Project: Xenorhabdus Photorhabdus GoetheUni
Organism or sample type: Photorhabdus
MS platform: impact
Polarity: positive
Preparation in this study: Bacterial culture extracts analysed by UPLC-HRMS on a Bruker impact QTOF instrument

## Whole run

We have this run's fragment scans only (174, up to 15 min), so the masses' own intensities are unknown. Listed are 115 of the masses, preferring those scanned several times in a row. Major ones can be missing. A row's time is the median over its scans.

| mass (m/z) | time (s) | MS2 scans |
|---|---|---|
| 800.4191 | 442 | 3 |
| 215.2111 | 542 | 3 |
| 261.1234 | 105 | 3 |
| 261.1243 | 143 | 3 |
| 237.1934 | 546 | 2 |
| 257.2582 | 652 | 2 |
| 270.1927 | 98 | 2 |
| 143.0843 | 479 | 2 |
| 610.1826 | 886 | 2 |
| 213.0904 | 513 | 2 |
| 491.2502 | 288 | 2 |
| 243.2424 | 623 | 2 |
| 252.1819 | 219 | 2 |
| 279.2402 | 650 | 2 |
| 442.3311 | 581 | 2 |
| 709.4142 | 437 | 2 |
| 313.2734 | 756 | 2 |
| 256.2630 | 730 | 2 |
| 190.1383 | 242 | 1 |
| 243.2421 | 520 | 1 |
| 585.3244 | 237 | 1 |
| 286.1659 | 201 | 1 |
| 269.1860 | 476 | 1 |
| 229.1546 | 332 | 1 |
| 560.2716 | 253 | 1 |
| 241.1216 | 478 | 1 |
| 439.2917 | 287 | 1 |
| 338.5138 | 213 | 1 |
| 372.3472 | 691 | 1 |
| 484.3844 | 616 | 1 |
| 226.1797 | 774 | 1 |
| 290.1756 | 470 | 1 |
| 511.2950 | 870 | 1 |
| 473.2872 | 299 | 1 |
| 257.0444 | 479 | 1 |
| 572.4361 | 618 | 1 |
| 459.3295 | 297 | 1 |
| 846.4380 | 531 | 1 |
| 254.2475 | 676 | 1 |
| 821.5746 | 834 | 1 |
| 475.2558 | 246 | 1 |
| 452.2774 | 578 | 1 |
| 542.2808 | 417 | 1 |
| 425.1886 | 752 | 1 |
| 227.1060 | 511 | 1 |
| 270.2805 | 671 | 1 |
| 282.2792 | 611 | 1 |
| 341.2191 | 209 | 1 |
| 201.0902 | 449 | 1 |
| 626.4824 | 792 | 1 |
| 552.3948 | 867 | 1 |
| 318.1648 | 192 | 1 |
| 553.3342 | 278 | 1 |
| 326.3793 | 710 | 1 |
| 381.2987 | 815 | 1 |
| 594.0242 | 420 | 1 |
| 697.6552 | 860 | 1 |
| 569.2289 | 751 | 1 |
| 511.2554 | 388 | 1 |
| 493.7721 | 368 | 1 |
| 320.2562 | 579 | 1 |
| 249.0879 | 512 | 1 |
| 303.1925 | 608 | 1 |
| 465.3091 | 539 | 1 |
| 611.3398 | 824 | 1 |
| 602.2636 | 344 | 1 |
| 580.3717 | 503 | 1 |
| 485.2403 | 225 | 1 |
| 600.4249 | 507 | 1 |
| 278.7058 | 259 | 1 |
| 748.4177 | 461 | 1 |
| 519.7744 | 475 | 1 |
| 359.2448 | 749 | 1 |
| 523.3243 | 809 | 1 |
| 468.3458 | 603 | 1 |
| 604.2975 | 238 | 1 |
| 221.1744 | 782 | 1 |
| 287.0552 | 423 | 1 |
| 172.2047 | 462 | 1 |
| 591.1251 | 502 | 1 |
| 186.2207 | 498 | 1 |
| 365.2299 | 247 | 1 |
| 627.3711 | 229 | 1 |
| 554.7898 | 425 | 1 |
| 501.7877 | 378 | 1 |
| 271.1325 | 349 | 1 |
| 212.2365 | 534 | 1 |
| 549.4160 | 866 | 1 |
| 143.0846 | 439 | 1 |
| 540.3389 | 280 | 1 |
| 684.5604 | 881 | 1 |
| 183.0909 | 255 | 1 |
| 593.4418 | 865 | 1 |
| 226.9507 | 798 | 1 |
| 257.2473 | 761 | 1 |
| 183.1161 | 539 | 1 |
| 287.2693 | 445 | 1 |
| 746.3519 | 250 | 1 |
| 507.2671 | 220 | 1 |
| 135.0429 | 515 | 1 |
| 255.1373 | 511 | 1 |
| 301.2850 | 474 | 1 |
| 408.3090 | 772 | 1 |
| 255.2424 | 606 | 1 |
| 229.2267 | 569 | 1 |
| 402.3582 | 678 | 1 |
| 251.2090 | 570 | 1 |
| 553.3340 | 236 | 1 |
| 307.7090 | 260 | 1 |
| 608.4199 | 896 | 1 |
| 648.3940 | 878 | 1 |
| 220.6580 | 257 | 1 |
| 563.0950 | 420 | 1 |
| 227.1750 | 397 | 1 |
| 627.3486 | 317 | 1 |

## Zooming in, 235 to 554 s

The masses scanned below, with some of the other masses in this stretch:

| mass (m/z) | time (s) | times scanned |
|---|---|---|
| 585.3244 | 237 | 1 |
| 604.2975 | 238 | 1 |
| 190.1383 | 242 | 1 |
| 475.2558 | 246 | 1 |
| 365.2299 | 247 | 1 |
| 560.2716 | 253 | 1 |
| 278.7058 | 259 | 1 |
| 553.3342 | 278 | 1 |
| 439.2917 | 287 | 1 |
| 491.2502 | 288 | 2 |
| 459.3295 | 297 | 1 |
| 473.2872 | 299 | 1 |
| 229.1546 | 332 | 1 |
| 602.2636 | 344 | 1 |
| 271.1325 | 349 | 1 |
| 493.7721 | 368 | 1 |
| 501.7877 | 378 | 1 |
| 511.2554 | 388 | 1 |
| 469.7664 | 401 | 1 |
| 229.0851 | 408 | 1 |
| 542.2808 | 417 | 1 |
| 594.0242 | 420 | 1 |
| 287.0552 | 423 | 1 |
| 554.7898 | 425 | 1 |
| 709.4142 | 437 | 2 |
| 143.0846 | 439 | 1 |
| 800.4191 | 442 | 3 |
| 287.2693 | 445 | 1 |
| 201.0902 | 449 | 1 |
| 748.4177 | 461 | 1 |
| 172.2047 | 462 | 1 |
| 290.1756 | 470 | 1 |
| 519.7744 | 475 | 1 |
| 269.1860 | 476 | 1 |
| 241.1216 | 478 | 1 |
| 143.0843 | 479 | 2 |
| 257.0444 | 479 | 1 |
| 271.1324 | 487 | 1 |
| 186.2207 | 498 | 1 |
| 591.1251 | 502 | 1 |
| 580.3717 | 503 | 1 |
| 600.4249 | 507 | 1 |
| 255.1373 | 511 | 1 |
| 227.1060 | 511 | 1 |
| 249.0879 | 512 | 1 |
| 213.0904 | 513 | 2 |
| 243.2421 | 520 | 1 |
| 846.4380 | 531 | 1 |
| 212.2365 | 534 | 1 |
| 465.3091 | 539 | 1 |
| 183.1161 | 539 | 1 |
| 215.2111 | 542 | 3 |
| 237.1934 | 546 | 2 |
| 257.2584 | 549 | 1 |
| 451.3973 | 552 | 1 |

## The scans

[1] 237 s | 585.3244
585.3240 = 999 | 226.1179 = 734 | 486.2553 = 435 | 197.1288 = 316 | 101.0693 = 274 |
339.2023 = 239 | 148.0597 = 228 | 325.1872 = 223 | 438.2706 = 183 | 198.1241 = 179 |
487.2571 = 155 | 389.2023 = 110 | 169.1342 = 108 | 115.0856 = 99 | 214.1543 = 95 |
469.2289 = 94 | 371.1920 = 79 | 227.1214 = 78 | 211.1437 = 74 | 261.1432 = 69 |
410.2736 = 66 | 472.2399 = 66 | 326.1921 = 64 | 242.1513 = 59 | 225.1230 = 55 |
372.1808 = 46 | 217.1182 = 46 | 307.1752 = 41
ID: Tentatively CC(C)CC(NC(=O)C(CCC(N)=O)NC(=O)C1CCCN1C(=O)C(N)C(C)C)C(=O)NC(CCC(=O)O)C(=O)O or a related isomer (C26H44N6O9, [M+H]+). Confidence 0.52.
Peaks:
- m/z 585.3240 C26H45N6O9+ (precursor)
- m/z 486.2553 C21H36N5O8+
- m/z 469.2289 C21H33N4O8+
- m/z 371.1920 C16H27N4O6+
- m/z 339.2023 C16H27N4O4+
- m/z 325.1872 C15H25N4O4+
- m/z 242.1513 C16H20NO+
- m/z 198.1241 C14H16N+
- m/z 115.0856 C5H11N2O+
- m/z 101.0693 C4H9N2O+
Structure candidates for C26H44N6O9 [M+H]+, most likely first:
- CC(C)CC(NC(=O)C(CCC(N)=O)NC(=O)C1CCCN1C(=O)C(N)C(C)C)C(=O)NC(CCC(=O)O)C(=O)O: 0.22
- CCC(C)C(NC(=O)C(CCC(N)=O)NC(=O)C1CCCN1C(=O)C(N)C(C)C)C(=O)NC(CCC(=O)O)C(=O)O (in silico): 0.04
- something else: 0.74

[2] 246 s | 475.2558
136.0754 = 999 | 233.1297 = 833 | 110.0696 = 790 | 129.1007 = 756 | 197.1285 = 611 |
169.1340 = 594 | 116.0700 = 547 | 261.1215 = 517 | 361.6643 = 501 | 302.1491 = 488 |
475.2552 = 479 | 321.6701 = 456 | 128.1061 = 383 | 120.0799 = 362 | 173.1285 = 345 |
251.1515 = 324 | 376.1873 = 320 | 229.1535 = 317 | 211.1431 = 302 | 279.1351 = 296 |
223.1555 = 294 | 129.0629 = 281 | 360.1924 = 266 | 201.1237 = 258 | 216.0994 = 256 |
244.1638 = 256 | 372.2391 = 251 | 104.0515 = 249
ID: Ion formula probably C24H35N4O6+. This scan alone may not settle the call. Confidence 0.61.
Peaks:
- m/z 475.2552 C24H35N4O6+ (precursor)
- m/z 279.1351 C19H19O2+
- m/z 261.1215 C14H17N2O3+
- m/z 251.1515 C17H19N2+
- m/z 244.1638 C11H22N3O3+
- m/z 233.1297 C18H17+
- m/z 229.1535 C11H21N2O3+
- m/z 216.0994 C13H14NO2+
- m/z 211.1431 C11H19N2O2+
- m/z 173.1285 C8H17N2O2+
- m/z 136.0754 C8H10NO+
- m/z 129.1007 C6H13N2O+
- m/z 129.0629 C5H9N2O2+
- m/z 128.1061 C7H14NO+
- m/z 120.0799 C8H10N+
- m/z 116.0700 C5H10NO2+
- m/z 110.0696 C5H8N3+
Structure candidates for C24H34N4O6 [M+H]+, most likely first:
- CC(C)C(N)C(=O)N1CCCC1C(=O)NC(Cc1ccc(O)cc1)C(=O)N1CCCC1C(=O)O (in silico): 0.12
- something else: 0.88

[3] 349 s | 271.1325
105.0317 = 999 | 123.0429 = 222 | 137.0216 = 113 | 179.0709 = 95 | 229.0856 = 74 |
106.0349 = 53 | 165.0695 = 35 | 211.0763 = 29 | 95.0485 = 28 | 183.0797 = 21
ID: Ion formula probably C15H20NaO3+. Confidence 0.51.
Peaks:
- m/z 137.0216 C7H5O3+
- m/z 123.0429 C7H7O2+

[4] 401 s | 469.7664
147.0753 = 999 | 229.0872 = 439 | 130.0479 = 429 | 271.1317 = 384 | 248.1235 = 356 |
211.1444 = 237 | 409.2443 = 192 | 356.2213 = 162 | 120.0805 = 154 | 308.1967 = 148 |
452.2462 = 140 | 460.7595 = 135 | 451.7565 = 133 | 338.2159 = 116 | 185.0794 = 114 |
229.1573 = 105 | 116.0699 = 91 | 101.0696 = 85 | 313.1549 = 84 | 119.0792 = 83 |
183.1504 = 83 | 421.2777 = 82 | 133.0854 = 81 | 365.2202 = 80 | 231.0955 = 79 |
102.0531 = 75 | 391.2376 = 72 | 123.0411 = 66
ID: Losses from the precursor: H2O to 451.7565. Small ions: 119.0792 C4H11N2O2+, 116.0699 C5H10NO2+, 102.0531 C4H8NO2+, 101.0696 C4H9N2O+.

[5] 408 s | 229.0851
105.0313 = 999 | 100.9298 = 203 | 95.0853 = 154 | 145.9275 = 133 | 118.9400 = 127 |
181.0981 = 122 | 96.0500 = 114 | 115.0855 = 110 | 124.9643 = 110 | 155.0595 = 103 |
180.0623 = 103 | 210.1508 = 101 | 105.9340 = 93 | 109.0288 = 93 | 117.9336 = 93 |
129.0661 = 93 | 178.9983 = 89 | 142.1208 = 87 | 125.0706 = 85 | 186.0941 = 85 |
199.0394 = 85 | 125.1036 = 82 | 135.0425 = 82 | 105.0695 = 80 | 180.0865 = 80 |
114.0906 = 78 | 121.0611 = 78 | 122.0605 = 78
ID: Ion formula probably C14H13O3+. Much of the strong signal is not assigned to this ion.

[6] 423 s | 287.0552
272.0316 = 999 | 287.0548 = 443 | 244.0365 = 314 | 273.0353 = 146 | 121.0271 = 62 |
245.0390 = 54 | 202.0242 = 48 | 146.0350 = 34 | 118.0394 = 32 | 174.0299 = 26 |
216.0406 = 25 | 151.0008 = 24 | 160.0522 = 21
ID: Ranked ion formulas (unconfirmed): C15H11O6+ 0.62. Top candidate: [M+H]+ of C15H10O6. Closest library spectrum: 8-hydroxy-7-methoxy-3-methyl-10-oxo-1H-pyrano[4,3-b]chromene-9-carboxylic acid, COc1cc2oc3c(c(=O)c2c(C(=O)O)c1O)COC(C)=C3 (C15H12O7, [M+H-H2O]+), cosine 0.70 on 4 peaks; too weak to name it.

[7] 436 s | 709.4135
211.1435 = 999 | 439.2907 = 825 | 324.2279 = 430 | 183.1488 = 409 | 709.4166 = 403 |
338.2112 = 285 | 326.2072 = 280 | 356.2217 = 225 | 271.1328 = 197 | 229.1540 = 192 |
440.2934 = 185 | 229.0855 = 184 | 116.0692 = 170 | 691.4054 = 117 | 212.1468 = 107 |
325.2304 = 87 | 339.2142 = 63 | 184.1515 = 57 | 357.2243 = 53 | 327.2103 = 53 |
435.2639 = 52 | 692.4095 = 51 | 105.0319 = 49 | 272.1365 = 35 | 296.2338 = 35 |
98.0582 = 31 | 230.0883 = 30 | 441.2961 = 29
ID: Small ions: 116.0692 C5H10NO2+.

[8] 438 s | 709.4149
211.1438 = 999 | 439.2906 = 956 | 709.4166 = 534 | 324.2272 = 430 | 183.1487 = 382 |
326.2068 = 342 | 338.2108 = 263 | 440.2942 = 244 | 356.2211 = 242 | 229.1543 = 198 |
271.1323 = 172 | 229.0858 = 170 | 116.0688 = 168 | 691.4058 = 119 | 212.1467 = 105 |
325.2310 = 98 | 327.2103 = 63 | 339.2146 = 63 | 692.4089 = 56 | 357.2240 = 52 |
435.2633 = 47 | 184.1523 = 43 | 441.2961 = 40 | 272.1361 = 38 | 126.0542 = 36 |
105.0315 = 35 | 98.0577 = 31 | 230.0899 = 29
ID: Losses from the precursor: H2O to 691.4058. Small ions: 116.0688 C5H10NO2+.

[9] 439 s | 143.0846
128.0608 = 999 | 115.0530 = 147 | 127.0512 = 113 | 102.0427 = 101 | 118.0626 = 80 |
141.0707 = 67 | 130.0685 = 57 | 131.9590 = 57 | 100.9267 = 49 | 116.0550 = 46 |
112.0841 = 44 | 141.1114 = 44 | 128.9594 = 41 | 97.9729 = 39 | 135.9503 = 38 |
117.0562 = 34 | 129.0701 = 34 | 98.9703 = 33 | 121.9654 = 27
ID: Ion formula probably C11H11+. This spectrum alone may not be enough to confirm it. Confidence 0.70.
Peaks:
- m/z 127.0512 C10H7+
- m/z 115.0530 C9H7+

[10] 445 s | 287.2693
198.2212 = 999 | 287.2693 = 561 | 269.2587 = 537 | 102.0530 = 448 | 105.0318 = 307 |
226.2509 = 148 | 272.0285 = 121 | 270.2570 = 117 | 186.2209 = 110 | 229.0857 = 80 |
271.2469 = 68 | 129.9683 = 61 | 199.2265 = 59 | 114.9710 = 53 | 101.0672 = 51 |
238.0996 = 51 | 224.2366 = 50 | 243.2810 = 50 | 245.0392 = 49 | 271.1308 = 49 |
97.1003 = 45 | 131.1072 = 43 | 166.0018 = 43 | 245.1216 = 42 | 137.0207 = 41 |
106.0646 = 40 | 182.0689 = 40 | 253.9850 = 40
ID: Losses from the precursor: H2O to 269.2587. Ranked ion formulas (unconfirmed): C16H35N2O2+ 0.59. Top candidate: [M+H]+ of C16H34N2O2. If C16H35N2O2+: peaks explained: 269.2587 C16H33N2O+, 226.2509 C15H32N+, 224.2366 C15H30N+, 198.2212 C13H28N+, 186.2209 C12H28N+, 131.1072 C7H15O2+, 106.0646 C7H8N+, 102.0530 C4H8NO2+, 97.1003 C7H13+.

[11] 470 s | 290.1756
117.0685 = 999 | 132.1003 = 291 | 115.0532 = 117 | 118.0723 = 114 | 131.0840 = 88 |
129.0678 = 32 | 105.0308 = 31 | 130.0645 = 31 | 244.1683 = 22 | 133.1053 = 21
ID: Ion formula probably C17H24NO3+. Confidence 0.79.
Peaks:
- m/z 132.1003 C6H14NO2+
- m/z 131.0840 C10H11+
- m/z 117.0685 C9H9+
- m/z 115.0532 C9H7+

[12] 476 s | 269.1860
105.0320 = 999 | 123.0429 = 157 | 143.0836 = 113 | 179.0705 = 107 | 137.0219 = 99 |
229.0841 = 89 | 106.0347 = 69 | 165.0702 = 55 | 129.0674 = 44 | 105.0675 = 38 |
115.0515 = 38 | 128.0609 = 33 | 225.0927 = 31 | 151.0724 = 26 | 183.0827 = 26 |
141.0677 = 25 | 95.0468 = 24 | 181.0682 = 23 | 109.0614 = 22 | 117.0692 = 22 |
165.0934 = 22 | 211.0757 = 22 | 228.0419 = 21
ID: Ranked ion formulas (unconfirmed): C14H25N2O3+ 0.23.

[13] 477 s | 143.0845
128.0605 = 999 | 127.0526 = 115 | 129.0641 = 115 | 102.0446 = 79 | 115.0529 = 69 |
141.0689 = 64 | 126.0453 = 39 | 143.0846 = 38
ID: Ion formula probably C11H11+. This spectrum alone may not be enough to confirm it. Confidence 0.61.
Peaks:
- m/z 143.0846 C11H11+ (precursor)
- m/z 127.0526 C10H7+
- m/z 115.0529 C9H7+

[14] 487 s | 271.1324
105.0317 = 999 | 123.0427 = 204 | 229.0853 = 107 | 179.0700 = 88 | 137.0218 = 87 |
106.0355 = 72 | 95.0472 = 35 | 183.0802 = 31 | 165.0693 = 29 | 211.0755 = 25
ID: Ion formula probably C15H20NaO3+. Confidence 0.51.
Peaks:
- m/z 179.0700 C10H11O3+
- m/z 137.0218 C7H5O3+
- m/z 123.0427 C7H7O2+

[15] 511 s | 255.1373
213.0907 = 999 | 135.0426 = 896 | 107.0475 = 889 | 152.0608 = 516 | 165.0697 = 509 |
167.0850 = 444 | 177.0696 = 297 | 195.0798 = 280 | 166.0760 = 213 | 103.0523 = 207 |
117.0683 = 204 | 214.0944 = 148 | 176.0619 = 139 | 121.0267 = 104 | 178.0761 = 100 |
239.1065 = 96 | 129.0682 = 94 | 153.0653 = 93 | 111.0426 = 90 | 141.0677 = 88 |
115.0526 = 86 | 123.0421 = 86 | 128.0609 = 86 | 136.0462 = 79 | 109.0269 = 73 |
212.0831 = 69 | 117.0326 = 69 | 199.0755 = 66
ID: Reads as calcium adduct ion (CaC14H24Na+). Confidence 0.52.

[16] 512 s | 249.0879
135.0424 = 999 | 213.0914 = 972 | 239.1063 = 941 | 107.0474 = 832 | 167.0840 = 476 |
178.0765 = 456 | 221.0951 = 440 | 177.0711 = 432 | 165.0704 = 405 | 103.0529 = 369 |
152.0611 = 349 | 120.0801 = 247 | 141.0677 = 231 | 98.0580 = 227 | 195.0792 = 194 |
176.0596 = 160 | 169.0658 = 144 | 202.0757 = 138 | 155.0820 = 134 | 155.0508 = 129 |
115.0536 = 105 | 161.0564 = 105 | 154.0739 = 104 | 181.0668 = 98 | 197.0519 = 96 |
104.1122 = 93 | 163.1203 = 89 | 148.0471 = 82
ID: Small ions: 120.0801 C8H10N+, 115.0536 C9H7+.

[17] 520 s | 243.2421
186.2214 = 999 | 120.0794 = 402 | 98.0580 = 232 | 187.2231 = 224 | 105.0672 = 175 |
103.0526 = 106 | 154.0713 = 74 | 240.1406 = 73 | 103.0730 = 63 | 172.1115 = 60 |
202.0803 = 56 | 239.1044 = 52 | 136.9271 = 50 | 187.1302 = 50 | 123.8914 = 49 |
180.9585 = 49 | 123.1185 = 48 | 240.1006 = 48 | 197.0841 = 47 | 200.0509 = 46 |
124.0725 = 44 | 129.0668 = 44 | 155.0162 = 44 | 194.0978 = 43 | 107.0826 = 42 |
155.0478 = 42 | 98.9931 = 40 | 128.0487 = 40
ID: Ranked ion formulas (unconfirmed): C14H31N2O+ 0.55. Top candidate: [M+H]+ of C14H30N2O. If C14H31N2O+: peaks explained: 186.2214 C12H28N+, 105.0672 C8H9+, 98.0580 C5H8NO+.

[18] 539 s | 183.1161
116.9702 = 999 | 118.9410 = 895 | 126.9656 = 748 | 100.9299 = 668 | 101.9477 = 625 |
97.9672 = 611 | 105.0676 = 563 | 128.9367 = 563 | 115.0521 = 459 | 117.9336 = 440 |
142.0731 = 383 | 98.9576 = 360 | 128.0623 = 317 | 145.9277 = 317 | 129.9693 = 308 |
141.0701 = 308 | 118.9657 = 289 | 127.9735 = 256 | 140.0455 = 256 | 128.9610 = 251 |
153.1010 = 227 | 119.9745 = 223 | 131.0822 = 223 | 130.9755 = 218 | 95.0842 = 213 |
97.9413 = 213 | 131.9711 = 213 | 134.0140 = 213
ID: Losses from the precursor: C3H6 to 141.0701, C5H8 to 115.0521, C6H6 to 105.0676.

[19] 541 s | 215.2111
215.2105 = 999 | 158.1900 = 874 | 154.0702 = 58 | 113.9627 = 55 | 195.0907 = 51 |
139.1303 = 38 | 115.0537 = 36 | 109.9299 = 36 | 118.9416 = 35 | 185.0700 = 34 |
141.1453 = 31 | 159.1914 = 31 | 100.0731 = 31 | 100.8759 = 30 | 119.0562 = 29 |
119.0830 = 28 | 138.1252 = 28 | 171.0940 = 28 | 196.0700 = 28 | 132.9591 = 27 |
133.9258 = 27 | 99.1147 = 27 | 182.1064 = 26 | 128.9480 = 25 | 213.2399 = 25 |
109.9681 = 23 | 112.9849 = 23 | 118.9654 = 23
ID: Small ions: 158.1900 C10H24N+. Ranked ion formulas (unconfirmed): C12H27N2O+ 0.13.

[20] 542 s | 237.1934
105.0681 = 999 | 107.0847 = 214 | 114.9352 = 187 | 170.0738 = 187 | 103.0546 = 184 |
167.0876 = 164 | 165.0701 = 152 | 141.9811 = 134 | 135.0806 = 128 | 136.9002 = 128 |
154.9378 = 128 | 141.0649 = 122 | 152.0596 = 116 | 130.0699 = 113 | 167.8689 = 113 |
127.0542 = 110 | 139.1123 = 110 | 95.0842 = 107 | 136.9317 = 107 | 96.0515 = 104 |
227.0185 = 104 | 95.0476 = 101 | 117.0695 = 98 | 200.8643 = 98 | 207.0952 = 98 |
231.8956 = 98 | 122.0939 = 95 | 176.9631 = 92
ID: Ranked ion formulas (unconfirmed): C14H25N2O+ 0.13.

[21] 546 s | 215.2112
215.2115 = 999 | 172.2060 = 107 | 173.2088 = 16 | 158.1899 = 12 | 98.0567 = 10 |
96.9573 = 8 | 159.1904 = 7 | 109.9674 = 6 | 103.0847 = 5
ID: Losses from the precursor: HNCO to 172.2060. Small ions: 172.2060 C11H26N+, 158.1899 C10H24N+. Ranked ion formulas (unconfirmed): C12H27N2O+ 0.24.

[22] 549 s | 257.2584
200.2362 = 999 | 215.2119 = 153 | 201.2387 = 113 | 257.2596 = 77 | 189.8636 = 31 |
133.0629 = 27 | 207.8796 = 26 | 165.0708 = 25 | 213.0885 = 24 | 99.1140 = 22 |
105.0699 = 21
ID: Losses from the precursor: C3H6 to 215.2119. Ranked ion formulas (unconfirmed): C15H33N2O+ 0.65. Top candidate: [M+H]+ of C15H32N2O. If C15H33N2O+: assigned product ions: 215.2119 C12H27N2O+, 200.2362 C13H30N+.

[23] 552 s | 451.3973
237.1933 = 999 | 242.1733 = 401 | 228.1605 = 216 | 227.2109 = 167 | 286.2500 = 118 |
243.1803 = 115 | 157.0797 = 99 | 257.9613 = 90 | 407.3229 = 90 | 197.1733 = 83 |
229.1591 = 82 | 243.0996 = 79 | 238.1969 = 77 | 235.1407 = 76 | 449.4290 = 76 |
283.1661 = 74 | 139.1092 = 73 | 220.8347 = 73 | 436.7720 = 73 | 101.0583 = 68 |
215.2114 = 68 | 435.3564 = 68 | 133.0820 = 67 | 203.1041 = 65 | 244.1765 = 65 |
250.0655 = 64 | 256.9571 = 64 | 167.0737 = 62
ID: Ranked ion formulas (unconfirmed): C26H51N4O2+ 0.09.

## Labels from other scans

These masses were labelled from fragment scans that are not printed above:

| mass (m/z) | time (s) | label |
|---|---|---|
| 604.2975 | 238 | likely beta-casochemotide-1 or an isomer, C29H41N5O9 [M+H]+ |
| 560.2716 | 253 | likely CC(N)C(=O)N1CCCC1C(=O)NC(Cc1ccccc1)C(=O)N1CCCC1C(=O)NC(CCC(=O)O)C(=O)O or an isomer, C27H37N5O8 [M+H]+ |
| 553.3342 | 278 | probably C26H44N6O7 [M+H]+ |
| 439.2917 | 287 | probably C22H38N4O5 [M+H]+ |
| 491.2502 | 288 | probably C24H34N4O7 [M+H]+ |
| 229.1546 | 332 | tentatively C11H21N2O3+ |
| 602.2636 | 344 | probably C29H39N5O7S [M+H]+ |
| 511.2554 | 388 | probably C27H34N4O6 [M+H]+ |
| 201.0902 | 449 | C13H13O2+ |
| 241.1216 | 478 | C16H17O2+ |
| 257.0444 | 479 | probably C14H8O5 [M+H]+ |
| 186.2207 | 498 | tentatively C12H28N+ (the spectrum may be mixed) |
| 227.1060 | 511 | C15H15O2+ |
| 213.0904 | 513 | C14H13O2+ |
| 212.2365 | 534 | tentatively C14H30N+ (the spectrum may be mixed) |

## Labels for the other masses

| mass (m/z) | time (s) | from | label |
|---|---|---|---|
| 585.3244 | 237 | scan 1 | tentatively CC(C)CC(NC(=O)C(CCC(N)=O)NC(=O)C1CCCN1C(=O)C(N)C(C)C)C(=O)NC(CCC(=O)O)C(=O)O or an isomer, C26H44N6O9 [M+H]+ |
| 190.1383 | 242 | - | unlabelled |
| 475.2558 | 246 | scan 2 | tentatively C24H35N4O6+ |
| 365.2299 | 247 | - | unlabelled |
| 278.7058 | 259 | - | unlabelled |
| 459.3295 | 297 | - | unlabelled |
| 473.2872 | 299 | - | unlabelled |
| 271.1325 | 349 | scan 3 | tentatively C15H20NaO3+ |
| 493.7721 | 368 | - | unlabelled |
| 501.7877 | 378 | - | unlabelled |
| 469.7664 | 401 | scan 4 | unlabelled |
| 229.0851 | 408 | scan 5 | tentatively C14H13O3+ (the spectrum may be mixed) |
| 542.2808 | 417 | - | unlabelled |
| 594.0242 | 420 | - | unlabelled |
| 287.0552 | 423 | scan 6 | unlabelled |
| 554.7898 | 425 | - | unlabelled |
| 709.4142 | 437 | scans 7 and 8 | unlabelled |
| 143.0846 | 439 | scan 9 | tentatively C11H11+ |
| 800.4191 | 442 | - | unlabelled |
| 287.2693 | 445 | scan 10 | unlabelled |
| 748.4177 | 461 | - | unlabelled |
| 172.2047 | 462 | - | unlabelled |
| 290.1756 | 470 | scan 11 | tentatively C17H24NO3+ |
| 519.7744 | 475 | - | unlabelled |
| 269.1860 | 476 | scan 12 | unlabelled |
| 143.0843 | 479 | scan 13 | tentatively C11H11+ |
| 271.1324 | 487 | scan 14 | tentatively C15H20NaO3+ |
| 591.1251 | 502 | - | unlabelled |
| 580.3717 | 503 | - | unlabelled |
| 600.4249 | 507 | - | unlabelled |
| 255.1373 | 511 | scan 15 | probably a calcium adduct ion |
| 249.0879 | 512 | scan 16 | unlabelled |
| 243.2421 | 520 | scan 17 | unlabelled |
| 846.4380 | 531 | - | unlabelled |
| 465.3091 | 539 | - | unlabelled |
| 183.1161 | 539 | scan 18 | unlabelled |
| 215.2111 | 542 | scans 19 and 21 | unlabelled |
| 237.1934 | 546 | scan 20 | unlabelled |
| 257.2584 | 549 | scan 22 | unlabelled |
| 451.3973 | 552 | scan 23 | unlabelled |